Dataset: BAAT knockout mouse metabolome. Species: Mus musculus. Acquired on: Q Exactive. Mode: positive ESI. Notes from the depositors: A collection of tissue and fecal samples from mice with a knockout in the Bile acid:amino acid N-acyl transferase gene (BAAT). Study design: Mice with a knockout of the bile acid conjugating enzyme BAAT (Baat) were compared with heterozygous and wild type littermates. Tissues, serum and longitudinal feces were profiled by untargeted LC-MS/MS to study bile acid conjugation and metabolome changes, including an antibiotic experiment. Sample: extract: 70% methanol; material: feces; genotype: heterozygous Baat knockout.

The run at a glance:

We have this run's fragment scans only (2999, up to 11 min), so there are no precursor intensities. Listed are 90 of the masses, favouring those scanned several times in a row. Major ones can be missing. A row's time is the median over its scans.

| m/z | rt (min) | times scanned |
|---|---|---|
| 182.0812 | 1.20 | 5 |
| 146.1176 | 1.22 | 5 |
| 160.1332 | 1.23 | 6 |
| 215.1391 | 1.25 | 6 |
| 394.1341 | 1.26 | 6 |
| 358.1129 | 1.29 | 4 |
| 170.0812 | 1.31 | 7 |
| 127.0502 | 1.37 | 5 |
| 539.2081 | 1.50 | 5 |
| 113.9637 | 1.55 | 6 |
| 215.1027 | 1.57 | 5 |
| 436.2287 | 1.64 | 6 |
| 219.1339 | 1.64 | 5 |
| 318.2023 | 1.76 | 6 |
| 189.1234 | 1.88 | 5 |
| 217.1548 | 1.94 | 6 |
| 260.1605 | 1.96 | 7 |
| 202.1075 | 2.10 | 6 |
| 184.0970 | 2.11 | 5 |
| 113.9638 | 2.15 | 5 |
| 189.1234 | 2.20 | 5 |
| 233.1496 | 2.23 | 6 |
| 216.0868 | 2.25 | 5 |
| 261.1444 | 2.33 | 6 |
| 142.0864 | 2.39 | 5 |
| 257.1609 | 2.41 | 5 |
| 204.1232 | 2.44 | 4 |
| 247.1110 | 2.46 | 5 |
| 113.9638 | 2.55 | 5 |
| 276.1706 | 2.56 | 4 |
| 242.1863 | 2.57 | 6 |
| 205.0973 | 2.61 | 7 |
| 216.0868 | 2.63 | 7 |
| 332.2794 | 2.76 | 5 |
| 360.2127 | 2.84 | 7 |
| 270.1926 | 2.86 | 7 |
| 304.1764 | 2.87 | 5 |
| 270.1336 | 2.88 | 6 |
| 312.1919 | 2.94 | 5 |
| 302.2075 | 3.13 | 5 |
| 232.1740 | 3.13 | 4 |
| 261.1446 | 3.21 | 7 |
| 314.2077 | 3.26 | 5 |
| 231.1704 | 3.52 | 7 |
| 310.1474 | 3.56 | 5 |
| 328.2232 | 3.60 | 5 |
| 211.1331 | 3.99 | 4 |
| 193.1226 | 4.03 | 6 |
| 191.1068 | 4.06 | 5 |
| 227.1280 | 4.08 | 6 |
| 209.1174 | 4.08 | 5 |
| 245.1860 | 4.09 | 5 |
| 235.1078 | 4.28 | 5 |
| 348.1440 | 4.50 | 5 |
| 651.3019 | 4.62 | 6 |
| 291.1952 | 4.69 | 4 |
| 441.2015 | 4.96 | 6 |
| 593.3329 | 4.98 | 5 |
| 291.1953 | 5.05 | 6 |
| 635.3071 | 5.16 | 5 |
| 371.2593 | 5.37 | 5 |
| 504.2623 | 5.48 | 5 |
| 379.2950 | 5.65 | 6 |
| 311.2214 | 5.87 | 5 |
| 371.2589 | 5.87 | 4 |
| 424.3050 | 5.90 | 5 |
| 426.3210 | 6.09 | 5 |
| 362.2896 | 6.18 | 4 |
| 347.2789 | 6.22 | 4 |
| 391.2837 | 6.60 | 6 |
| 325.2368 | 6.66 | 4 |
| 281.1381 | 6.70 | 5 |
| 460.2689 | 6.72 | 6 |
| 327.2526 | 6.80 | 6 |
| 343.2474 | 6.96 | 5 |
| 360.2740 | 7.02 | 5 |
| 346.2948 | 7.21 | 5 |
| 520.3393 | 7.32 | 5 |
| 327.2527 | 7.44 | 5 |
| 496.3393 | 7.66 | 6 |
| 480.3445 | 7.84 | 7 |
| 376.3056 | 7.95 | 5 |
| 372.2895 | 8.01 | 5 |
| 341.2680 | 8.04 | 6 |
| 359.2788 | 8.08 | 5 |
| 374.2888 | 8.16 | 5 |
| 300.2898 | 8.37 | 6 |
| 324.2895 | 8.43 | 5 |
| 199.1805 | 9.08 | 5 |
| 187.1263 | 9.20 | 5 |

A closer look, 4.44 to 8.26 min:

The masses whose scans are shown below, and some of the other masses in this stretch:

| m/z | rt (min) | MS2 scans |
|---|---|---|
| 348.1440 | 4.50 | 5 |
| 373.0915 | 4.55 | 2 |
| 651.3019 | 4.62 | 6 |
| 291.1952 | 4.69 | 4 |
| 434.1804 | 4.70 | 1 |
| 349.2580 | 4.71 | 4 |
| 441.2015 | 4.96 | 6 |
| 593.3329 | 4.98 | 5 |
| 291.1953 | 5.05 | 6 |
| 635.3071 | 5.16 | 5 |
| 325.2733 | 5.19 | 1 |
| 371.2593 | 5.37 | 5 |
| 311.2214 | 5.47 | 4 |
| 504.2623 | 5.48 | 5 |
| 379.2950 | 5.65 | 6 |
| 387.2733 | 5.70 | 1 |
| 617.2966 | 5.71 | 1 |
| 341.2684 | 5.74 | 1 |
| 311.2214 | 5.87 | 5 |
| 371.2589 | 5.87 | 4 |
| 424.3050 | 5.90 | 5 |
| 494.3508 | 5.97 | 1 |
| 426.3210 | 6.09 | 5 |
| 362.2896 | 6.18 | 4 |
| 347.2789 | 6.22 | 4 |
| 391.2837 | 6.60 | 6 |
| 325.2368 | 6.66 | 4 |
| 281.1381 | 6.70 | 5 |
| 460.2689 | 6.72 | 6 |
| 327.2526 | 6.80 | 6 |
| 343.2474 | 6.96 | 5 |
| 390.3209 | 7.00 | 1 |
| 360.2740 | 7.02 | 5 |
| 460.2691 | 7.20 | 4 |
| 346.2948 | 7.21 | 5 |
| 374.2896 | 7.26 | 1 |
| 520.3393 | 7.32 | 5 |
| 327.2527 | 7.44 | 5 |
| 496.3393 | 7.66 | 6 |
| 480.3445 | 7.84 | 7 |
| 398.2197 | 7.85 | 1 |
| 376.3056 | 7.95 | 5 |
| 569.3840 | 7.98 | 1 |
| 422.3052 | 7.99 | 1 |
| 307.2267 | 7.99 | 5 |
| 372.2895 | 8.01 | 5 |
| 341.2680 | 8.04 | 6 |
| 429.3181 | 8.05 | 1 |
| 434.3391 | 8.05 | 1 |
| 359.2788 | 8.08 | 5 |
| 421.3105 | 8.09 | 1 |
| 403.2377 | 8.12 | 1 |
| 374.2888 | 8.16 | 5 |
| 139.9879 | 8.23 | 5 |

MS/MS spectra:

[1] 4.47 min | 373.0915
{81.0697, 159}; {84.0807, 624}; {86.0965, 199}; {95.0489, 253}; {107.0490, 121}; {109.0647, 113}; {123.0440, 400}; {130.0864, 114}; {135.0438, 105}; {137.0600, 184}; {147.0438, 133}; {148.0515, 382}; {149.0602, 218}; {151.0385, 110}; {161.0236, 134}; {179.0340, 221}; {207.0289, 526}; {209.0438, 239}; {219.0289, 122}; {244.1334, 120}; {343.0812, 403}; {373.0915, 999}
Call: Mass differences fit CH2O to 343.0812. Low-mass fragments fit 137.0600 C8H9O2+, 123.0440 C7H7O2+, 95.0489 C6H7O+, 86.0965 C5H12N+, 84.0807 C5H10N+.

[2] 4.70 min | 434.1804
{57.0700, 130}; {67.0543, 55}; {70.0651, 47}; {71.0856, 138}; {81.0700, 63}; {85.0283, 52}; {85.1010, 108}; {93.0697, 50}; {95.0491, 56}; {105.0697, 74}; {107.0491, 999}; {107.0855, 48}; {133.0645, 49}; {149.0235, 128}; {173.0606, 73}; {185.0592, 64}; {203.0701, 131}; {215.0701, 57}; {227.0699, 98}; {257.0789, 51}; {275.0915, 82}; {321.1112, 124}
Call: Ion C22H28NO8+, likely [M+NH4]+ of C22H24O8; structure open.

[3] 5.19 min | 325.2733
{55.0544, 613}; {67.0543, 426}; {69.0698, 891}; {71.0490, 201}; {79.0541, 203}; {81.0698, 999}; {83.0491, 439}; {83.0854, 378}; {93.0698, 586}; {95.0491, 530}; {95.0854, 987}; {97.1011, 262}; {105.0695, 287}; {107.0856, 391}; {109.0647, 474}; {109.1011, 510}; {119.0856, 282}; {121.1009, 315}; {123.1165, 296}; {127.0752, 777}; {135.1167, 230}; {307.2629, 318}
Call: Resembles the [M+H]+ spectrum of FA 18:2 (m/z 281.2475); the precursor differs by +C2H4O. (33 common, 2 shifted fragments) Likely C20H36O3, observed as [M+H]+. Treat the relationship as a lead only.

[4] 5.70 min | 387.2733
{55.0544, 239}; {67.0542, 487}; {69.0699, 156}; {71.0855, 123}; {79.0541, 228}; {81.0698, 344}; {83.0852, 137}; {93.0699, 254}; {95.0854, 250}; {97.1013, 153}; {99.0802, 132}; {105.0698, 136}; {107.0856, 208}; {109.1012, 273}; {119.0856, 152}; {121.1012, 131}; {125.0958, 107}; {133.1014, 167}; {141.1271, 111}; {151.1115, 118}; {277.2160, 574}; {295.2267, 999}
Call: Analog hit: MG 18:3 | [M+H]+ | delta +34.0055 | +H2O2. (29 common, 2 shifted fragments) So [M+H]+ of C21H38O6. The link is tentative.

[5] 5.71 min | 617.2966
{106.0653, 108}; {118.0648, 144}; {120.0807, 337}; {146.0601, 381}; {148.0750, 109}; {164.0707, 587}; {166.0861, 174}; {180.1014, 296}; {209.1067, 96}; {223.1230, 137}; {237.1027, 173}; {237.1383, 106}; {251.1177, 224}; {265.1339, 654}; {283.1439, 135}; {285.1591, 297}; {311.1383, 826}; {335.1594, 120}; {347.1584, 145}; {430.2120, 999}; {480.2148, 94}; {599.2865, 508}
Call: Ion C34H41N4O7+, likely [M+H]+ of C34H40N4O7; structure open.
Ranked candidates for C34H40N4O7 [M+H]+:
  0.18 C=CC1=C(C)C(Cc2[nH]c(C3c4[nH]c(Cc5[nH]c(C=O)c(C)c5CC)c(C)c4C(O)C3C(=O)O)c(CCC(=O)O)c2C)NC1=O (in silico)
  0.82 none of these

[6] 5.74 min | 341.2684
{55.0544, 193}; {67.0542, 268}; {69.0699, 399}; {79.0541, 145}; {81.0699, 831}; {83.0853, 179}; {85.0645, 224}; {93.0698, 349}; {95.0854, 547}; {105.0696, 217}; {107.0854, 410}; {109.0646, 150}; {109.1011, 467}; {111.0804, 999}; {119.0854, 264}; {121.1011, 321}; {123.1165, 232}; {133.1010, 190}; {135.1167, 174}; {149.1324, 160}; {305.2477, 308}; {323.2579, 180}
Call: Mass differences fit H2O to 323.2579, 2 H2O to 305.2477. Ion C20H37O4+, likely [M+H]+ of C20H36O4; structure open.

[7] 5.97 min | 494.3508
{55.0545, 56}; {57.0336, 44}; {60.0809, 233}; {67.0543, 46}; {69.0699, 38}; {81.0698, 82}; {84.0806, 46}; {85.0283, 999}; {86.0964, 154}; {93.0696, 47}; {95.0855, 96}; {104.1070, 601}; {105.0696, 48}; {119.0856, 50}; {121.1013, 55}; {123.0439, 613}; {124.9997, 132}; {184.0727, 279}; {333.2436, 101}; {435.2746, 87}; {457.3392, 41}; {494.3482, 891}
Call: Low-mass fragments fit 123.0439 C7H7O2+, 104.1070 C5H14NO+, 86.0964 C5H12N+, 85.0283 C4H5O2+, 60.0809 C3H10N+.

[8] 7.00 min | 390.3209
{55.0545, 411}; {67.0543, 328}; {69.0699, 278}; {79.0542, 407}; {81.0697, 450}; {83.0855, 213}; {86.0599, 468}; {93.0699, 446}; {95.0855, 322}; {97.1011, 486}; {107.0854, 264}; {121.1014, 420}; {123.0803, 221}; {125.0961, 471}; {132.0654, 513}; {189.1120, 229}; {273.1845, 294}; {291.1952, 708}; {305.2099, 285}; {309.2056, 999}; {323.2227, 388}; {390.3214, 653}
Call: Ion C21H44NO5+, likely [M+H]+ of C21H43NO5; structure open. This scan alone may not settle the call.

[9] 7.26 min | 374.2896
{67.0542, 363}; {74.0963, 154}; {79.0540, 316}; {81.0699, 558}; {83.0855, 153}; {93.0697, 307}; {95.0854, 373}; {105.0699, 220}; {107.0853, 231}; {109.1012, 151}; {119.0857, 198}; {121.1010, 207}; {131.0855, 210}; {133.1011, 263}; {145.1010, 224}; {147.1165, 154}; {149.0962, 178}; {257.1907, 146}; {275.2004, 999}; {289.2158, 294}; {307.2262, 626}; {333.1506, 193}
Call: Ion C20H40NO5+, likely [M+NH4]+ of C20H36O5; structure open.

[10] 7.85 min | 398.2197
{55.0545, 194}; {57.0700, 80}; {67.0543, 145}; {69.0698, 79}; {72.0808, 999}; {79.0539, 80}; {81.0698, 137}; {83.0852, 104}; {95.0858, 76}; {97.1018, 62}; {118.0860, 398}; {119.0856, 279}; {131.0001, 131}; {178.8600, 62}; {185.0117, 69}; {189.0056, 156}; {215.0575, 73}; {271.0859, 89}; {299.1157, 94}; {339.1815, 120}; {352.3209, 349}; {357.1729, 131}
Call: Low-mass fragments fit 119.0856 C9H11+, 118.0860 C5H12NO2+, 72.0808 C4H10N+, 67.0543 C5H7+, 55.0545 C4H7+.

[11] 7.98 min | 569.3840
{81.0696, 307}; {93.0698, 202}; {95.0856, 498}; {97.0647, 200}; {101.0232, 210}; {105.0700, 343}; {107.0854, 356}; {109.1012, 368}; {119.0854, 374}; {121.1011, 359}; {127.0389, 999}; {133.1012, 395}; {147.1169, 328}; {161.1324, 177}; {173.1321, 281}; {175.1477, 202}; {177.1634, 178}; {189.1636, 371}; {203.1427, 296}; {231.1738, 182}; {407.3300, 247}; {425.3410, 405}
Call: Mass differences fit C6H10O5 to 407.3300. Ion formula probably C35H53O6+.

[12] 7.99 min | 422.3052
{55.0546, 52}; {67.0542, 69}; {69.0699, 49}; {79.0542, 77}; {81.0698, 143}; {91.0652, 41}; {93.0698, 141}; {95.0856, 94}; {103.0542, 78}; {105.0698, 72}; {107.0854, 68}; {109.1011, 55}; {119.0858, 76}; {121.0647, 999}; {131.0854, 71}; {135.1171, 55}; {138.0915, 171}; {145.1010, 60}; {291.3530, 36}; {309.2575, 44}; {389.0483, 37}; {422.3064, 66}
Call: Ion C28H40NO2+, likely [M+H]+ of C28H39NO2; structure open.

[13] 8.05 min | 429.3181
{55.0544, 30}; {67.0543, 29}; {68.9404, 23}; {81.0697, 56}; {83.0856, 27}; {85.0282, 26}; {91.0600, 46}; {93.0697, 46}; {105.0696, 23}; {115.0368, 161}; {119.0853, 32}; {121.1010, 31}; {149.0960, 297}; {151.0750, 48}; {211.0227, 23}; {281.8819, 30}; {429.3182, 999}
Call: Ion formula probably C22H46NaO6+. This scan alone may not settle the call.

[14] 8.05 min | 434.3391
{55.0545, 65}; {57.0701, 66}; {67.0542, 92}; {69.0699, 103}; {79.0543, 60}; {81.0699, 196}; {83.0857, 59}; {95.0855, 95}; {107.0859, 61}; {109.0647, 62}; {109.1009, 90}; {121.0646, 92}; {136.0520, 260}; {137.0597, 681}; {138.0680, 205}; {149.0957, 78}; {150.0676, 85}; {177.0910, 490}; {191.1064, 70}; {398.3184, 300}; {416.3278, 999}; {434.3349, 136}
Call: Mass differences fit H2O to 416.3278, 2 H2O to 398.3184. Low-mass fragments fit 121.0646 C8H9O+, 95.0855 C7H11+, 81.0699 C6H9+, 69.0699 C5H9+, 67.0542 C5H7+. Candidate ion formulas, none certain: C23H49NO4P+ 0.58; C25H44N3O3+ 0.08. If right, neutral C23H48NO4P, [M+H]+.

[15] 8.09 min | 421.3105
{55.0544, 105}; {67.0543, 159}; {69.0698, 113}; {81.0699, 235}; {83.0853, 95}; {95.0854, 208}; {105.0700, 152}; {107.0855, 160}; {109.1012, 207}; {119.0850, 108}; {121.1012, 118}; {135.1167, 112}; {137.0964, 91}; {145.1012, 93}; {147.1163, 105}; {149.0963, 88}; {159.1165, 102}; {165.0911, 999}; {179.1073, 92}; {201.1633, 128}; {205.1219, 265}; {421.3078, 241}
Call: Ion formula probably C29H41O2+.
Ranked candidates:
  0.19 CC(C)=CCCC(C)=CC=CC(C)=CC=CC1(C)CCc2c(C)c(O)c(C)c(C)c2O1 as [M+H]+
  0.05 COc1cc(C)c(OC)c(CC=C(C)CC(O)C=C(C)CCC=C(C)C(O)CC=C(C)C)c1 as [M+H-2H2O]+ (in silico)
  0.03 CC(=CCCC(C)=CCCC1(C)CCc2c(C)c(O)c(C)c(C)c2O1)CCC=C(CO)CO as [M+H-2H2O]+
  0.73 none of these

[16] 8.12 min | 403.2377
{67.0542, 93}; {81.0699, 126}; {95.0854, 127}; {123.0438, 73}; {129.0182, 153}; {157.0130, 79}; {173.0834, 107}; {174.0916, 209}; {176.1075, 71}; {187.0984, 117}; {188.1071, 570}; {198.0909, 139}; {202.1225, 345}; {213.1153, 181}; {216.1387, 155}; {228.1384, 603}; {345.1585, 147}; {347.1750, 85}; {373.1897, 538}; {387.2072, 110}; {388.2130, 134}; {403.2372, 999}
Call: Possibly a dimer of the ion at 202.1225. Mass differences fit C4H8 to 347.1750. Low-mass fragments fit 95.0854 C7H11+, 81.0699 C6H9+, 67.0542 C5H7+. Candidate ion formulas, none certain: C26H31N2O2+ 0.85. If right, neutral C26H30N2O2, [M+H]+.

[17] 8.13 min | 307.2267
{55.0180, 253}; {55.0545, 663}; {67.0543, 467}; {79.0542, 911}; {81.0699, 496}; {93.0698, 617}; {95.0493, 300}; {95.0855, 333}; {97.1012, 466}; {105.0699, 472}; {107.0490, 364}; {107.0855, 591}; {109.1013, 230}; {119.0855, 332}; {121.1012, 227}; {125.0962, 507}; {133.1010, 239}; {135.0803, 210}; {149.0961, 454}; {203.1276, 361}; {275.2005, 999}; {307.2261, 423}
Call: Mass differences fit CH4O to 275.2005. A weak lead: FA 18:4;O methyl ester, C19H30O3, [M+H]+.

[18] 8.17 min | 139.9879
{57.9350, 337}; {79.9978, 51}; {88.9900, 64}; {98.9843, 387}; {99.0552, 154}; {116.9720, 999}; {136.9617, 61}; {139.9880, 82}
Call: Reads as inorganic or metal-containing ion. This scan alone may not settle the call.

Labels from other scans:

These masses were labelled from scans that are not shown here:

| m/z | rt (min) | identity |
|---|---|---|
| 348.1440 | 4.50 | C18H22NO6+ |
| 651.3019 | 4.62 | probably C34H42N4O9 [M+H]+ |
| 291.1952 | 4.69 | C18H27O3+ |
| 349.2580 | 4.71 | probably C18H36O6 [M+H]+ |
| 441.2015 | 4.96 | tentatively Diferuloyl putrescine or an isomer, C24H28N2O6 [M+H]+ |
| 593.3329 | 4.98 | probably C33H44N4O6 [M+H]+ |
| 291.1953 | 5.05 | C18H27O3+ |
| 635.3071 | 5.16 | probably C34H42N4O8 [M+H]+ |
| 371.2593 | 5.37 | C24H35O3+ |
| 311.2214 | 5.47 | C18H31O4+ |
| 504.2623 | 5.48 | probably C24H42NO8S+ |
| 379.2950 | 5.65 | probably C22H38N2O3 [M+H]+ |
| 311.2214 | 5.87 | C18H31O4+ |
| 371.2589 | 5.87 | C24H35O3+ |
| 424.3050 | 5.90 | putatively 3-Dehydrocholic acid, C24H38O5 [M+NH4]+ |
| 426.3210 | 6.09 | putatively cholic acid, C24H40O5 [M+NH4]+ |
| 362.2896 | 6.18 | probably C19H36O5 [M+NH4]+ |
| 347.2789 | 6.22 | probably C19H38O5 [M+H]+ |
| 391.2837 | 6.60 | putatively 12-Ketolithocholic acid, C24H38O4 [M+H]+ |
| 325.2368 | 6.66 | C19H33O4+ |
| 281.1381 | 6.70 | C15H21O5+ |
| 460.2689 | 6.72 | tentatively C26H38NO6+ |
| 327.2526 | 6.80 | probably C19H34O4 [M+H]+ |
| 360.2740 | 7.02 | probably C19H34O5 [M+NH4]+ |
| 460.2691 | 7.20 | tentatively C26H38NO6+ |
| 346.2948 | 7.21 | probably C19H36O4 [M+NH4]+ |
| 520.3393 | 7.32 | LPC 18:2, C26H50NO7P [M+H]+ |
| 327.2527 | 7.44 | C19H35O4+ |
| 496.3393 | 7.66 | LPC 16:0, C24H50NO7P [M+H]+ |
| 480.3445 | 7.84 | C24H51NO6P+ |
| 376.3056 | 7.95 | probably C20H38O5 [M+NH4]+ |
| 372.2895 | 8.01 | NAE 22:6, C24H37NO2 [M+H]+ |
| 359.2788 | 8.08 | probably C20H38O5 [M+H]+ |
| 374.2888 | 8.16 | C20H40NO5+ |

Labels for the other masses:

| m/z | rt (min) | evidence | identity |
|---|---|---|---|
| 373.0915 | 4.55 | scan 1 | unassigned |
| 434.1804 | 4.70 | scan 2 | probably C22H24O8 [M+NH4]+ |
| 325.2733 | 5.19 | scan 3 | probably C20H36O3 [M+H]+ |
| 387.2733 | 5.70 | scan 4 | probably C21H38O6 [M+H]+ |
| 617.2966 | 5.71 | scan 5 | probably C34H40N4O7 [M+H]+ |
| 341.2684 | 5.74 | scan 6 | probably C20H36O4 [M+H]+ |
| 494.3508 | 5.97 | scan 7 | unassigned |
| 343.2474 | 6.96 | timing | probably [M+H]+ of the molecule that gives 360.2740 (C19H34O5) |
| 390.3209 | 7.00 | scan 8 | probably C21H43NO5 [M+H]+ |
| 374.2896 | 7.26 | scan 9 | probably C20H36O5 [M+NH4]+ |
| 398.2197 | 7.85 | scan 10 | unassigned |
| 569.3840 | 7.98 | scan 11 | tentatively C35H53O6+ |
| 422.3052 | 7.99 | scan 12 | probably C28H39NO2 [M+H]+ |
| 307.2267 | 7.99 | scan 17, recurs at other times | tentatively FA 18:4;O methyl ester, C19H30O3 [M+H]+ (perhaps background, or a peak's tail) |
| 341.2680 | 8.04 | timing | probably [M+H-H2O]+ of the molecule that gives 359.2788 (C20H38O5) |
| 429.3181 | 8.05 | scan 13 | tentatively C22H46NaO6+ |
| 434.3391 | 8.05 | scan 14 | unassigned |
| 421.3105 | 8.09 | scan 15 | tentatively C29H41O2+ |
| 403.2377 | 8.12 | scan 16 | unassigned |
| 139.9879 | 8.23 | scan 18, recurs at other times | probably an inorganic or metal-containing ion (perhaps background, or a peak's tail) |

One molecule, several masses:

- At 7.02 min, 2 masses probably come from one molecule, C19H34O5: 360.2740 [M+NH4]+ and 343.2474 [M+H]+.
- At 8.08 min, 2 masses probably come from one molecule, C20H38O5: 359.2788 [M+H]+ and 341.2680 [M+H-H2O]+.